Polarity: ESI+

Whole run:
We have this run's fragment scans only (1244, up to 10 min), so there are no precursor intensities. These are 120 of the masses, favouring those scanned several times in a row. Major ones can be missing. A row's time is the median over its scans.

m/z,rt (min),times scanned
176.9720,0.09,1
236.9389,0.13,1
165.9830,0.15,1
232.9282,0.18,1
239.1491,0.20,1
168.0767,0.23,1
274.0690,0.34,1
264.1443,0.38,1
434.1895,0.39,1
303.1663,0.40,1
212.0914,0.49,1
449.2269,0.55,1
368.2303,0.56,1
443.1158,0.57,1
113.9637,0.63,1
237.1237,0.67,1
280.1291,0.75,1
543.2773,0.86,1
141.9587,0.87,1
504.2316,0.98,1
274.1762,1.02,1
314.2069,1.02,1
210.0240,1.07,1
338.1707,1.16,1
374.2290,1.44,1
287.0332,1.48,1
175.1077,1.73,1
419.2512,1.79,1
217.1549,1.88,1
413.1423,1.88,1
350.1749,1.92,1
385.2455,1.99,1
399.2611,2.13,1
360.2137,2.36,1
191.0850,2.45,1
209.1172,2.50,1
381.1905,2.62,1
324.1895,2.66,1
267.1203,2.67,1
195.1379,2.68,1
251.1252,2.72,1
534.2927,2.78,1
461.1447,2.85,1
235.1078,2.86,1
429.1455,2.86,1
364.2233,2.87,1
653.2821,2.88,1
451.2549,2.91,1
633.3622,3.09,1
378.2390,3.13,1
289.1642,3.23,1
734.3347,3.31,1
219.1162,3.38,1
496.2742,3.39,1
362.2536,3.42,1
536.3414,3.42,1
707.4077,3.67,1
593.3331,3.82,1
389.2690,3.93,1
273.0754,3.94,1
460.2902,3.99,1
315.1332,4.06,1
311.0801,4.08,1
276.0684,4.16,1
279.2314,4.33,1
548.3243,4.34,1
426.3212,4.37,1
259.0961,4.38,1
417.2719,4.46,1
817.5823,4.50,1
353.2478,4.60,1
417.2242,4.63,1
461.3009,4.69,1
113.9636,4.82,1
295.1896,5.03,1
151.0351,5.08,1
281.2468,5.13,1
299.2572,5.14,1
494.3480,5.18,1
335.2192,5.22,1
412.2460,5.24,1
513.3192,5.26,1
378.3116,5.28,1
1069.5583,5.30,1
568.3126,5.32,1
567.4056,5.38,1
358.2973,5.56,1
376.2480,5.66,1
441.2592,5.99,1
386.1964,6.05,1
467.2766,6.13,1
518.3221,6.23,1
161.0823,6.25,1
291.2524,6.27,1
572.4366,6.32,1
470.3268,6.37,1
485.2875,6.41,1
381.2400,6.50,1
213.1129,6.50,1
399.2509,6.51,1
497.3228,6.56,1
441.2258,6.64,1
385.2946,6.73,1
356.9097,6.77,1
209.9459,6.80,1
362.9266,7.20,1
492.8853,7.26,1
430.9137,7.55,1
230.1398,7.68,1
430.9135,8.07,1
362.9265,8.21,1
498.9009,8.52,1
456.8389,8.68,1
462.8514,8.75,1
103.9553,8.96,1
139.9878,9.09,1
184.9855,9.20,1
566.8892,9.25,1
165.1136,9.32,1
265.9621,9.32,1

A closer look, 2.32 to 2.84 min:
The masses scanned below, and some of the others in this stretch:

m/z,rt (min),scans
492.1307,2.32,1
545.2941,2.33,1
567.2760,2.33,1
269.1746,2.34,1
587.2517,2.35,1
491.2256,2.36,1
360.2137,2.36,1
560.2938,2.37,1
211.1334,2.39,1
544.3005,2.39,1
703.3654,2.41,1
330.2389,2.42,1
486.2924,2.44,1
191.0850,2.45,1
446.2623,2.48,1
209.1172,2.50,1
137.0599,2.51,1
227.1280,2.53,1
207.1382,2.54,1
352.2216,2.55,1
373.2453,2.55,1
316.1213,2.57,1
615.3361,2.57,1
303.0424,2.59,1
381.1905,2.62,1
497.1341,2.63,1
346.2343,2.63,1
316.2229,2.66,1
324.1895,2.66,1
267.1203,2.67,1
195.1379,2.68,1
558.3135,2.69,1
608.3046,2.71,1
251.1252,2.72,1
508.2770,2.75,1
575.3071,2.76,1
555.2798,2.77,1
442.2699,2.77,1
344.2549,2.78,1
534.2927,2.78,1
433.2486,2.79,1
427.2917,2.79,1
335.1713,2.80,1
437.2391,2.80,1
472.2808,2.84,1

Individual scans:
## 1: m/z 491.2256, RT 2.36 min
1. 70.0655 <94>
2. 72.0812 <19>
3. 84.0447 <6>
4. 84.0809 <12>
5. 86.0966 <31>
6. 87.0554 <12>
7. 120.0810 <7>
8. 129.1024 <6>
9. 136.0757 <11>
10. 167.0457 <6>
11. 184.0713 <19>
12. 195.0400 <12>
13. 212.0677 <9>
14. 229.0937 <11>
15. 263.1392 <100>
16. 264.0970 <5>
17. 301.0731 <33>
C22H31N6O7+; most likely C22H30N6O7 as [M+H]+. No structure assigned. Confidence 0.91.
Ranked candidates for C22H30N6O7 [M+H]+: 21% NC(=O)CC(N)C(=O)NC(CC(N)=O)C(=O)N1CCCC1C(=O)NC(Cc1ccccc1)C(=O)O (in silico) | 79% none of these
Peak formulas, by exact mass: 70.0655 C4H8N+ | 72.0812 C4H10N+ | 84.0447 C4H6NO+ | 84.0809 C5H10N+ | 86.0966 C5H12N+ | 87.0554 C3H7N2O+ | 120.0810 C8H10N+ | 129.1024 C6H13N2O+ | 136.0757 C8H10NO+ | 167.0457 C7H7N2O3+ | 184.0713 C7H10N3O3+ | 195.0400 C8H7N2O4+ | 212.0677 C8H10N3O4+ | 229.0937 C8H13N4O4+ | 263.1392 C14H19N2O3+ | 301.0731 C19H11NO3+•

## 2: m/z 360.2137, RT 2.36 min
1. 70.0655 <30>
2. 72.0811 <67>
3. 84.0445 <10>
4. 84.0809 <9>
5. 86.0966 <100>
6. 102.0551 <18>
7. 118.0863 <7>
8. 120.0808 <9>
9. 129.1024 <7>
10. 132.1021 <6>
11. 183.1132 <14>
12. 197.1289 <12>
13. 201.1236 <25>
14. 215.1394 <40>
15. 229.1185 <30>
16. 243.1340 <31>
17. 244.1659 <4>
C16H30N3O6+; most likely C16H29N3O6 as [M+H]+. No structure assigned. Confidence 0.99.
Ranked candidates for C16H29N3O6 [M+H]+: 43% Ile-Glu-Val, CCC(C)C(N)C(=O)NC(CCC(=O)O)C(=O)NC(C(=O)O)C(C)C | 9% Leu-Glu-Val, CC(C)CC(N)C(=O)NC(CCC(=O)O)C(=O)NC(C(=O)O)C(C)C | 48% none of these
Peak formulas, by exact mass: 70.0655 C4H8N+ | 72.0811 C4H10N+ | 84.0445 C4H6NO+ | 84.0809 C5H10N+ | 86.0966 C5H12N+ | 102.0551 C4H8NO2+ | 118.0863 C5H12NO2+ | 120.0808 C8H10N+ | 129.1024 C6H13N2O+ | 132.1021 C6H14NO2+ | 183.1132 C9H15N2O2+ | 197.1289 C10H17N2O2+ | 201.1236 C9H17N2O3+ | 215.1394 C10H19N2O3+ | 229.1185 C10H17N2O4+ | 243.1340 C11H19N2O4+ | 244.1659 C11H22N3O3+

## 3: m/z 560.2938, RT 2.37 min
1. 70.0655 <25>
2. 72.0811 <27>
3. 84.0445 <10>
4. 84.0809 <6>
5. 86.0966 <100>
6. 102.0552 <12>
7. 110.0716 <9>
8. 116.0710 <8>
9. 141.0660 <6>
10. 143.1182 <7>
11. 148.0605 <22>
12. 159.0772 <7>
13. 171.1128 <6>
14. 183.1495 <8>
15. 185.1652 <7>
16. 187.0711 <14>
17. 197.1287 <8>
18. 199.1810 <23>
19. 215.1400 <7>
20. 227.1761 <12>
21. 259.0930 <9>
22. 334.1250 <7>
C24H42N5O10+; most likely C24H41N5O10 as [M+H]+. No structure assigned. Confidence 0.97.
Peak formulas, by exact mass: 70.0655 C4H8N+ | 72.0811 C4H10N+ | 84.0445 C4H6NO+ | 84.0809 C5H10N+ | 86.0966 C5H12N+ | 102.0552 C4H8NO2+ | 110.0716 C5H8N3+ | 116.0710 C5H10NO2+ | 141.0660 C6H9N2O2+ | 143.1182 C7H15N2O+ | 148.0605 C5H10NO4+ | 159.0772 C6H11N2O3+ | 171.1128 C8H15N2O2+ | 183.1495 C10H19N2O+ | 185.1652 C10H21N2O+ | 187.0711 C7H11N2O4+ | 197.1287 C10H17N2O2+ | 199.1810 C11H23N2O+ | 215.1400 C10H19N2O3+ | 227.1761 C12H23N2O2+ | 259.0930 C10H15N2O6+ | 334.1250 C12H20N3O8+

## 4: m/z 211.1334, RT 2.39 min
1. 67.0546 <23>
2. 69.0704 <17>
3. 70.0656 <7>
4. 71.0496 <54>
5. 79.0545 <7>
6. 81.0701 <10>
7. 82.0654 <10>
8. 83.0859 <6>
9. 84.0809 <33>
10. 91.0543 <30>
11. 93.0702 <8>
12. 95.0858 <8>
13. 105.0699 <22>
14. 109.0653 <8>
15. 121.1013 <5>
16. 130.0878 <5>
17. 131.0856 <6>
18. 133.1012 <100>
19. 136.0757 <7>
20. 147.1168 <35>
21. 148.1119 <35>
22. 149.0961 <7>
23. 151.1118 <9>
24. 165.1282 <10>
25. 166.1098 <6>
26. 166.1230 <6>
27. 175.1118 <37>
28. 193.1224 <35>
Precursor loses H2O to 193.1224, 2 H2O to 175.1118, CH2O2 + H2O to 147.1168. Fragments with one fitting formula: 166.1230 C10H16NO+, 165.1282 C11H17O+, 151.1118 C10H15O+, 148.1119 C10H14N+, 147.1168 C11H15+, 136.0757 C8H10NO+, 133.1012 C10H13+, 121.1013 C9H13+, 109.0653 C7H9O+, 105.0699 C8H9+, 95.0858 C7H11+, 93.0702 C7H9+, 91.0543 C7H7+, 83.0859 C6H11+, 81.0701 C6H9+, 79.0545 C6H7+, 71.0496 C4H7O+, 69.0704 C5H9+, 67.0546 C5H7+. Often a marker: 91.0543 (benzyl or tropylium); isomers are possible.

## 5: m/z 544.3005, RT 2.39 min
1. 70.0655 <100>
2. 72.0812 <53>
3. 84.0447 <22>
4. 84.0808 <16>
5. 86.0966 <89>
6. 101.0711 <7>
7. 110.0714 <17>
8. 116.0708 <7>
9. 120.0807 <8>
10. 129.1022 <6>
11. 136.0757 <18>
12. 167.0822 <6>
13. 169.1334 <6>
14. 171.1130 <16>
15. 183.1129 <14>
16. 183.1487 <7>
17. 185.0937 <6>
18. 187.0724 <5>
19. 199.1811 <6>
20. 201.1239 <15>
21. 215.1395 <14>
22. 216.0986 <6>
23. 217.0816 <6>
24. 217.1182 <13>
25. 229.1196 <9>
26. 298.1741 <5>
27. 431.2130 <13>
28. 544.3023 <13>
Ion formula probably C24H42N5O9+. This spectrum alone may not be enough to confirm it. Confidence 0.60.
Peak formulas, by exact mass: 70.0655 C4H8N+ | 72.0812 C4H10N+ | 84.0447 C4H6NO+ | 84.0808 C5H10N+ | 86.0966 C5H12N+ | 101.0711 C4H9N2O+ | 110.0714 C5H8N3+ | 116.0708 C5H10NO2+ | 120.0807 C8H10N+ | 129.1022 C6H13N2O+ | 136.0757 C8H10NO+ | 167.0822 C8H11N2O2+ | 169.1334 C9H17N2O+ | 171.1130 C8H15N2O2+ | 183.1129 C9H15N2O2+ | 183.1487 C10H19N2O+ | 187.0724 C7H11N2O4+ | 199.1811 C11H23N2O+ | 201.1239 C9H17N2O3+ | 215.1395 C10H19N2O3+ | 216.0986 C8H14N3O4+ | 217.0816 C8H13N2O5+ | 217.1182 C9H17N2O4+ | 229.1196 C10H17N2O4+ | 431.2130 C18H31N4O8+ | 544.3023 precursor

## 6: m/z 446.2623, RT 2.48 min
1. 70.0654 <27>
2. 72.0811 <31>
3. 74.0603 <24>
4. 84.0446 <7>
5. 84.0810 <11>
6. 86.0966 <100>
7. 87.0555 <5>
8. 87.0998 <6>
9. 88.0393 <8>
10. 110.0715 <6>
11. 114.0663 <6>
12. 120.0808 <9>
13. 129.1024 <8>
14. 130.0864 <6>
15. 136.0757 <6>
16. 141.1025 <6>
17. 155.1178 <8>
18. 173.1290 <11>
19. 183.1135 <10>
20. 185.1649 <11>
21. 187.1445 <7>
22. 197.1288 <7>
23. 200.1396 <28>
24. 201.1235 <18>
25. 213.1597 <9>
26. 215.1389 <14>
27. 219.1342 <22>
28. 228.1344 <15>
C19H36N5O7+; most likely C19H35N5O7 as [M+H]+. No structure assigned. Confidence 0.91.
Peak formulas, by exact mass: 70.0654 C4H8N+ | 72.0811 C4H10N+ | 74.0603 C3H8NO+ | 84.0446 C4H6NO+ | 84.0810 C5H10N+ | 86.0966 C5H12N+ | 87.0555 C3H7N2O+ | 88.0393 C3H6NO2+ | 110.0715 C5H8N3+ | 114.0663 C4H8N3O+ | 120.0808 C8H10N+ | 129.1024 C6H13N2O+ | 130.0864 C6H12NO2+ | 136.0757 C8H10NO+ | 141.1025 C7H13N2O+ | 155.1178 C8H15N2O+ | 173.1290 C8H17N2O2+ | 183.1135 C9H15N2O2+ | 185.1649 C10H21N2O+ | 187.1445 C9H19N2O2+ | 197.1288 C10H17N2O2+ | 200.1396 C9H18N3O2+ | 201.1235 C9H17N2O3+ | 213.1597 C11H21N2O2+ | 215.1389 C10H19N2O3+ | 219.1342 C9H19N2O4+ | 228.1344 C10H18N3O3+

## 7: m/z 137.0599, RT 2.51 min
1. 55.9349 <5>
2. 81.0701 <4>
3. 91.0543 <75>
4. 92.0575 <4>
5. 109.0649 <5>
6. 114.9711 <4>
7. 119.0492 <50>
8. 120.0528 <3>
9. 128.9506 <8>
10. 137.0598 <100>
C8H8O2, seen as [M+H]+. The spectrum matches Phenylacetic acid, O=C(O)Cc1ccccc1 (MSI level 2).
Peak formulas, by exact mass: 81.0701 C6H9+ (loss of C2O2) | 91.0543 C7H7+ benzyl/tropylium | 109.0649 C7H9O+ (loss of CO) | 119.0492 C8H7O+ (loss of H2O) | 137.0598 precursor

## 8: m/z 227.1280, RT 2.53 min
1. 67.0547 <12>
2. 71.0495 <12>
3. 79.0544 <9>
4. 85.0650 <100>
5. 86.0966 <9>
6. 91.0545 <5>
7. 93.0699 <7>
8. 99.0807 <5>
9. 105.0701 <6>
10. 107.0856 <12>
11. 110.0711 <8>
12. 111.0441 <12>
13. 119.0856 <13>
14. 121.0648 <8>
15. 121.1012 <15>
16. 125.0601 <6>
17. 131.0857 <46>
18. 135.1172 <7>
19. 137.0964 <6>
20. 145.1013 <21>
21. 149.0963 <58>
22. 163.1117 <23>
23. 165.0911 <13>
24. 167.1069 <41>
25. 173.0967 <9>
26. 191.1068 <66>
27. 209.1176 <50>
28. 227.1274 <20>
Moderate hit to 12-hydroxyjasmonic acid, O=C(O)CC1CCC(=O)C1CC=CCCO; C12H18O4 as [M+H]+. The formula is firmer than the structure.
Peak formulas, by exact mass: 67.0547 C5H7+ | 71.0495 C4H7O+ | 79.0544 C6H7+ | 85.0650 C5H9O+ | 93.0699 C7H9+ | 105.0701 C8H9+ | 111.0441 C6H7O2+ | 119.0856 C9H11+ | 125.0601 C7H9O2+ | 131.0857 C10H11+ | 137.0964 C9H13O+ (loss of C3H6O3) | 145.1013 C11H13+ | 149.0963 C10H13O+ (loss of C2H6O3) | 163.1117 C11H15O+ (loss of CH2O2 + H2O) | 165.0911 C10H13O2+ (loss of C2H6O2) | 167.1069 C10H15O2+ (loss of C2H4O2) | 173.0967 C12H13O+ (loss of 3 H2O) | 191.1068 C12H15O2+ (loss of 2 H2O) | 209.1176 C12H17O3+ (loss of H2O) | 227.1274 precursor

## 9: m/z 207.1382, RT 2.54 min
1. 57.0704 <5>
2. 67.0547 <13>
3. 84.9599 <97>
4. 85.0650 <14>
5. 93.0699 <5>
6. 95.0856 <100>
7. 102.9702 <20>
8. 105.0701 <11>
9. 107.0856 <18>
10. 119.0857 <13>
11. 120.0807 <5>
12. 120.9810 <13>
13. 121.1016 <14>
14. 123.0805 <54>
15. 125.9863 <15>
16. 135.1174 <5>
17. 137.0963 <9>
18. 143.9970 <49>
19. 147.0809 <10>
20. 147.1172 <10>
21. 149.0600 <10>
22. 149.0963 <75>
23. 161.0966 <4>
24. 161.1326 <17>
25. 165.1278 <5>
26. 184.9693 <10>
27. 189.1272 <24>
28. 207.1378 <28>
Composition C13H19O2+; not identified further. Confidence 0.98.
Peak formulas, by exact mass: 57.0704 C4H9+ | 67.0547 C5H7+ | 85.0650 C5H9O+ | 93.0699 C7H9+ | 95.0856 C7H11+ | 105.0701 C8H9+ | 107.0856 C8H11+ | 119.0857 C9H11+ (loss of C4H8O2) | 121.1016 C9H13+ (loss of C4H6O2) | 123.0805 C8H11O+ (loss of C5H8O) | 135.1174 C10H15+ (loss of C3H4O2) | 137.0963 C9H13O+ (loss of C4H6O) | 147.0809 C10H11O+ (loss of C3H8O) | 147.1172 C11H15+ (loss of C2H4O2) | 149.0600 C9H9O2+ (loss of C4H10) | 149.0963 C10H13O+ (loss of C3H6O) | 161.0966 C11H13O+ (loss of C2H6O) | 161.1326 C12H17+ (loss of CH2O2) | 165.1278 C11H17O+ (loss of C2H2O) | 189.1272 C13H17O+ (loss of H2O) | 207.1378 precursor

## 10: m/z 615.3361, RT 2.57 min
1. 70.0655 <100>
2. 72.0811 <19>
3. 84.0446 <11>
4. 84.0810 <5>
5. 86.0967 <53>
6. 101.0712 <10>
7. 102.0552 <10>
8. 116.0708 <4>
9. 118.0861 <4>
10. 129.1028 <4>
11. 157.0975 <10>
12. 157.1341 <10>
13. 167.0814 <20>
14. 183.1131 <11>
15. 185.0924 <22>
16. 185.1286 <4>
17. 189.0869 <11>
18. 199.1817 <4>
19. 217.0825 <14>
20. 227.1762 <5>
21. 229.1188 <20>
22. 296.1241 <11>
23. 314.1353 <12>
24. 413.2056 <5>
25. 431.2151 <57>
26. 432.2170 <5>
C27H47N6O10+; most likely C27H46N6O10 as [M+H]+. No structure assigned. Confidence 0.92.
Peak formulas, by exact mass: 70.0655 C4H8N+ | 72.0811 C4H10N+ | 84.0446 C4H6NO+ | 84.0810 C5H10N+ | 86.0967 C5H12N+ | 101.0712 C4H9N2O+ | 102.0552 C4H8NO2+ | 116.0708 C5H10NO2+ | 118.0861 C5H12NO2+ | 129.1028 C6H13N2O+ | 157.0975 C7H13N2O2+ | 157.1341 C8H17N2O+ | 167.0814 C8H11N2O2+ | 183.1131 C9H15N2O2+ | 185.0924 C8H13N2O3+ | 185.1286 C9H17N2O2+ | 189.0869 C7H13N2O4+ | 199.1817 C11H23N2O+ | 227.1762 C12H23N2O2+ | 296.1241 C13H18N3O5+ | 314.1353 C13H20N3O6+ | 431.2151 C18H31N4O8+

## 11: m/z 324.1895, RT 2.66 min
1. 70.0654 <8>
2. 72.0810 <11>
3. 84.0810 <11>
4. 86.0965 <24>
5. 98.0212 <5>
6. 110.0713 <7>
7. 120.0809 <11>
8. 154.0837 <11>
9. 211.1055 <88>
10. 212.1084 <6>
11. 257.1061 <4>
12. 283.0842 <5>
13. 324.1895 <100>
C14H27N3NaO4+; most likely C14H27N3O4 as [M+Na]+. No structure assigned. Confidence 0.96.
Peak formulas, by exact mass: 70.0654 C4H8N+ | 72.0810 C4H10N+ | 84.0810 C5H10N+ | 86.0965 C5H12N+ | 98.0212 C2H5NNaO2+ | 110.0713 C5H8N3+ | 120.0809 C8H10N+ | 154.0837 C6H13NNaO2+ | 211.1055 C8H16N2NaO3+ | 324.1895 precursor

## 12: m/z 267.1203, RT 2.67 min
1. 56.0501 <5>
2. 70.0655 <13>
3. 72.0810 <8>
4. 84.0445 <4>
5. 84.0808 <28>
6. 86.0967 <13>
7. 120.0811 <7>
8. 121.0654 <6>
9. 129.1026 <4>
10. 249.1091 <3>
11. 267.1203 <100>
Formula C10H14N6O3 ([M+H]+), rings plus double bonds: 7. No structure assigned.
Peak formulas, by exact mass: 56.0501 C3H6N+ | 70.0655 C4H8N+ | 72.0810 C4H10N+ | 84.0445 C4H6NO+ | 84.0808 C5H10N+ | 86.0967 C5H12N+ | 129.1026 C6H13N2O+ | 249.1091 C10H13N6O2+ (loss of H2O) | 267.1203 precursor

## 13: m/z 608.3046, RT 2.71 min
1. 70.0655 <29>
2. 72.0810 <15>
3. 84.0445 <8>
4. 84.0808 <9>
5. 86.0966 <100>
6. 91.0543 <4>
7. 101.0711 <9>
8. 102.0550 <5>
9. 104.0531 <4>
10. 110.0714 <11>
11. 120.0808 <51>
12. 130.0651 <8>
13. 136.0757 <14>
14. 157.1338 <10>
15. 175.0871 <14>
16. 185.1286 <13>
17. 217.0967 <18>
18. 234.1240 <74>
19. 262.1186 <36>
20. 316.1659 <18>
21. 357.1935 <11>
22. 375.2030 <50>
C27H42N7O9+; most likely C27H41N7O9 as [M+H]+. No structure assigned. Confidence 0.97. Class: Polypeptides.
Peak formulas, by exact mass: 70.0655 C4H8N+ | 72.0810 C4H10N+ | 84.0445 C4H6NO+ | 84.0808 C5H10N+ | 86.0966 C5H12N+ | 91.0543 C7H7+ | 101.0711 C4H9N2O+ | 102.0550 C4H8NO2+ | 110.0714 C5H8N3+ | 120.0808 C8H10N+ | 130.0651 C9H8N+ | 136.0757 C8H10NO+ | 157.1338 C8H17N2O+ | 175.0871 C10H11N2O+ | 185.1286 C9H17N2O2+ | 217.0967 C12H13N2O2+ | 234.1240 C12H16N3O2+ | 262.1186 C13H16N3O3+ | 316.1659 C17H22N3O3+ | 357.1935 C19H25N4O3+

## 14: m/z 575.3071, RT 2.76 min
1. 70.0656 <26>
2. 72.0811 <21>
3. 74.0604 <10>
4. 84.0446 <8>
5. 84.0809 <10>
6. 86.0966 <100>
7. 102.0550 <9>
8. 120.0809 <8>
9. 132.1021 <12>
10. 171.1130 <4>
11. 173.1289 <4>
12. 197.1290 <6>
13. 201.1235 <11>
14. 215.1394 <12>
Candidate ion formulas, none certain: C29H43N4O8+ 0.09. Fragments with one fitting formula: 132.1021 C6H14NO2+, 120.0809 C8H10N+, 102.0550 C4H8NO2+, 86.0966 C5H12N+, 84.0809 C5H10N+, 84.0446 C4H6NO+, 74.0604 C3H8NO+, 72.0811 C4H10N+, 70.0656 C4H8N+. Often a marker: 86.0966 (leucine or isoleucine immonium), 70.0656 (proline immonium); isomers are possible.

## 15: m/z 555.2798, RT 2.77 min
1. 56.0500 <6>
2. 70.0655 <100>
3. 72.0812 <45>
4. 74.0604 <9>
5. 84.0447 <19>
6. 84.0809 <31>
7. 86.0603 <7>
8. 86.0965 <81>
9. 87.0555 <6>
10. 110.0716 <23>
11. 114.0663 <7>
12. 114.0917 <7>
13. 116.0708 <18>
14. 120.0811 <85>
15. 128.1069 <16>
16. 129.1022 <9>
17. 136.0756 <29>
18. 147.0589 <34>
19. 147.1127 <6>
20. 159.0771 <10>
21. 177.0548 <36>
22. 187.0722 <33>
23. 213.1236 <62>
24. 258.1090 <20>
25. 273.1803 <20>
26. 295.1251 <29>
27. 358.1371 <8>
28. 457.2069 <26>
Fragments with one fitting formula: 147.1127 C6H15N2O2+, 120.0811 C8H10N+, 116.0708 C5H10NO2+, 114.0917 C6H12NO+, 114.0663 C4H8N3O+, 87.0555 C3H7N2O+, 86.0965 C5H12N+, 86.0603 C4H8NO+, 84.0809 C5H10N+, 84.0447 C4H6NO+, 74.0604 C3H8NO+, 72.0812 C4H10N+, 70.0655 C4H8N+, 56.0500 C3H6N+. Often a marker: 120.0811 (phenylalanine immonium), 86.0965 (leucine or isoleucine immonium), 84.0809 (lysine or pipecolate immonium); isomers are possible.

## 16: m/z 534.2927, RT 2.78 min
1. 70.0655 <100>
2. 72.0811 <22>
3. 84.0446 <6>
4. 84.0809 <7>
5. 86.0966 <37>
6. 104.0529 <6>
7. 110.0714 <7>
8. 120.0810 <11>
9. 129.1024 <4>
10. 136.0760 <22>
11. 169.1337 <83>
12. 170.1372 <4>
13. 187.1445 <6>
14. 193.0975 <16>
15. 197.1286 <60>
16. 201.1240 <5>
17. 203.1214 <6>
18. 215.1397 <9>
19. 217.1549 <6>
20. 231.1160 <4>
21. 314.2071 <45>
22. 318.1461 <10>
C26H40N5O7+; most likely C26H39N5O7 as [M+H]+. No structure assigned. Confidence 0.91.
Ranked candidates for C26H39N5O7 [M+H]+: 19% CC(C)C(NC(=O)C(NC(=O)C1CCCN1C(=O)C(Cc1ccc(O)cc1)NC(=O)CN)C(C)C)C(=O)O (in silico) | 81% none of these
Peak formulas, by exact mass: 70.0655 C4H8N+ | 72.0811 C4H10N+ | 84.0446 C4H6NO+ | 84.0809 C5H10N+ | 86.0966 C5H12N+ | 110.0714 C5H8N3+ | 120.0810 C8H10N+ | 129.1024 C6H13N2O+ | 136.0760 C8H10NO+ | 169.1337 C9H17N2O+ | 187.1445 C9H19N2O2+ | 193.0975 C10H13N2O2+ | 197.1286 C10H17N2O2+ | 201.1240 C9H17N2O3+ | 215.1397 C10H19N2O3+ | 217.1549 C10H21N2O3+ | 231.1160 C18H15+ | 314.2071 C15H28N3O4+ | 318.1461 C16H20N3O4+

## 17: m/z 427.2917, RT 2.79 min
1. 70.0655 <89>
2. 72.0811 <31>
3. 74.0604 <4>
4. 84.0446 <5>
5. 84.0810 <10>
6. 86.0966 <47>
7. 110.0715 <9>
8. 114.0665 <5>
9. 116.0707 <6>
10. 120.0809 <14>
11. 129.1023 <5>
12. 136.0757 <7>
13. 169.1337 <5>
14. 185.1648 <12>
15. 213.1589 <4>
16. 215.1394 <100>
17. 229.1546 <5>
C21H39N4O5+; most likely C21H38N4O5 as [M+H]+. No structure assigned. Confidence 0.97. Class: Polypeptides.
Ranked candidates for C21H38N4O5 [M+H]+: 15% CC(C)CC(NC(=O)C(N)C(C)C)C(=O)N1CCCC1C(=O)NC(C(=O)O)C(C)C | 7% CCC(C)C(NC(=O)C(N)C(C)C)C(=O)N1CCCC1C(=O)NC(C(=O)O)C(C)C (in silico) | 78% none of these
Peak formulas, by exact mass: 70.0655 C4H8N+ | 72.0811 C4H10N+ | 74.0604 C3H8NO+ | 84.0446 C4H6NO+ | 84.0810 C5H10N+ | 86.0966 C5H12N+ | 110.0715 C5H8N3+ | 114.0665 C4H8N3O+ | 116.0707 C5H10NO2+ | 120.0809 C8H10N+ | 129.1023 C6H13N2O+ | 136.0757 C8H10NO+ | 169.1337 C9H17N2O+ | 185.1648 C10H21N2O+ | 213.1589 C11H21N2O2+ | 215.1394 C10H19N2O3+ | 229.1546 C11H21N2O3+

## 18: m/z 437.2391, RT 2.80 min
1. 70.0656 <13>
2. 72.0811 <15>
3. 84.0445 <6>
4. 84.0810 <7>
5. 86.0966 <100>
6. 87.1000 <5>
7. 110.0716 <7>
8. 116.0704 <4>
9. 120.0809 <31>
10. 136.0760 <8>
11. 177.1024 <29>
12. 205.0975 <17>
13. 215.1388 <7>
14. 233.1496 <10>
C21H33N4O6+; most likely C21H32N4O6 as [M+H]+. No structure assigned. Confidence 0.93. Class: Polypeptides.
Peak formulas, by exact mass: 70.0656 C4H8N+ | 72.0811 C4H10N+ | 84.0445 C4H6NO+ | 84.0810 C5H10N+ | 86.0966 C5H12N+ | 110.0716 C5H8N3+ | 116.0704 C5H10NO2+ | 120.0809 C8H10N+ | 136.0760 C8H10NO+ | 177.1024 C10H13N2O+ | 205.0975 C11H13N2O2+ | 215.1388 C10H19N2O3+ | 233.1496 C10H21N2O4+

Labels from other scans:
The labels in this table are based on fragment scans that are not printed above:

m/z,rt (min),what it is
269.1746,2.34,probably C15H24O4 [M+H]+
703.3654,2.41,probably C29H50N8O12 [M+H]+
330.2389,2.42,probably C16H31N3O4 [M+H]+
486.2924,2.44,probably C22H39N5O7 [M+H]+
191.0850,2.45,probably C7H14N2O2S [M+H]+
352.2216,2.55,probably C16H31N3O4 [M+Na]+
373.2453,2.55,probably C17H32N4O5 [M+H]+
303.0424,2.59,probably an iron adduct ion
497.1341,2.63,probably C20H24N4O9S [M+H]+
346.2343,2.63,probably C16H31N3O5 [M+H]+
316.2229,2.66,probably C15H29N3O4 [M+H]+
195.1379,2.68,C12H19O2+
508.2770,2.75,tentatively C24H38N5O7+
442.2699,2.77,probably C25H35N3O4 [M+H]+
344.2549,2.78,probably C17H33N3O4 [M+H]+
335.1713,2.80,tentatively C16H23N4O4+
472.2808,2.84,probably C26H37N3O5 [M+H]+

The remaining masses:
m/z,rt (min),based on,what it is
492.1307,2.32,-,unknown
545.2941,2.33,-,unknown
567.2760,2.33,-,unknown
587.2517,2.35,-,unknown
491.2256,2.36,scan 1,probably C22H30N6O7 [M+H]+
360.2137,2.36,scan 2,probably C16H29N3O6 [M+H]+
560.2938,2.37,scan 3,probably C24H41N5O10 [M+H]+
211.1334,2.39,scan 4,unknown
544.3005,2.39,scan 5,tentatively C24H42N5O9+
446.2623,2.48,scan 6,probably C19H35N5O7 [M+H]+
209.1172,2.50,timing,probably [M+H-H2O]+ of the molecule that gives 227.1280 (tentatively 12-hydroxyjasmonic acid or an isomer)
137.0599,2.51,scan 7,"putatively Phenylacetic acid, C8H8O2 [M+H]+"
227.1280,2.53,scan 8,"tentatively 12-hydroxyjasmonic acid or an isomer, C12H18O4 [M+H]+"
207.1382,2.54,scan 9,C13H19O2+
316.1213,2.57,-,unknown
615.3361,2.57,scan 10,probably C27H46N6O10 [M+H]+
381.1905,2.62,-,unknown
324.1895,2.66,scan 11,probably C14H27N3O4 [M+Na]+
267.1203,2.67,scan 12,probably C10H14N6O3 [M+H]+
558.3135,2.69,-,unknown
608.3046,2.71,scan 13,probably C27H41N7O9 [M+H]+
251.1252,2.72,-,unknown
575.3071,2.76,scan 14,unknown
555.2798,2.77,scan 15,unknown
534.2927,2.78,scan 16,probably C26H39N5O7 [M+H]+
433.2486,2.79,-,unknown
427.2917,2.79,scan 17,probably C21H38N4O5 [M+H]+
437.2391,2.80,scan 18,probably C21H32N4O6 [M+H]+

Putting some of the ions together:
- At 2.53 min, 2 masses probably come from one molecule, tentatively 12-hydroxyjasmonic acid or an isomer (C12H18O4): 227.1280 [M+H]+ and 209.1172 [M+H-H2O]+.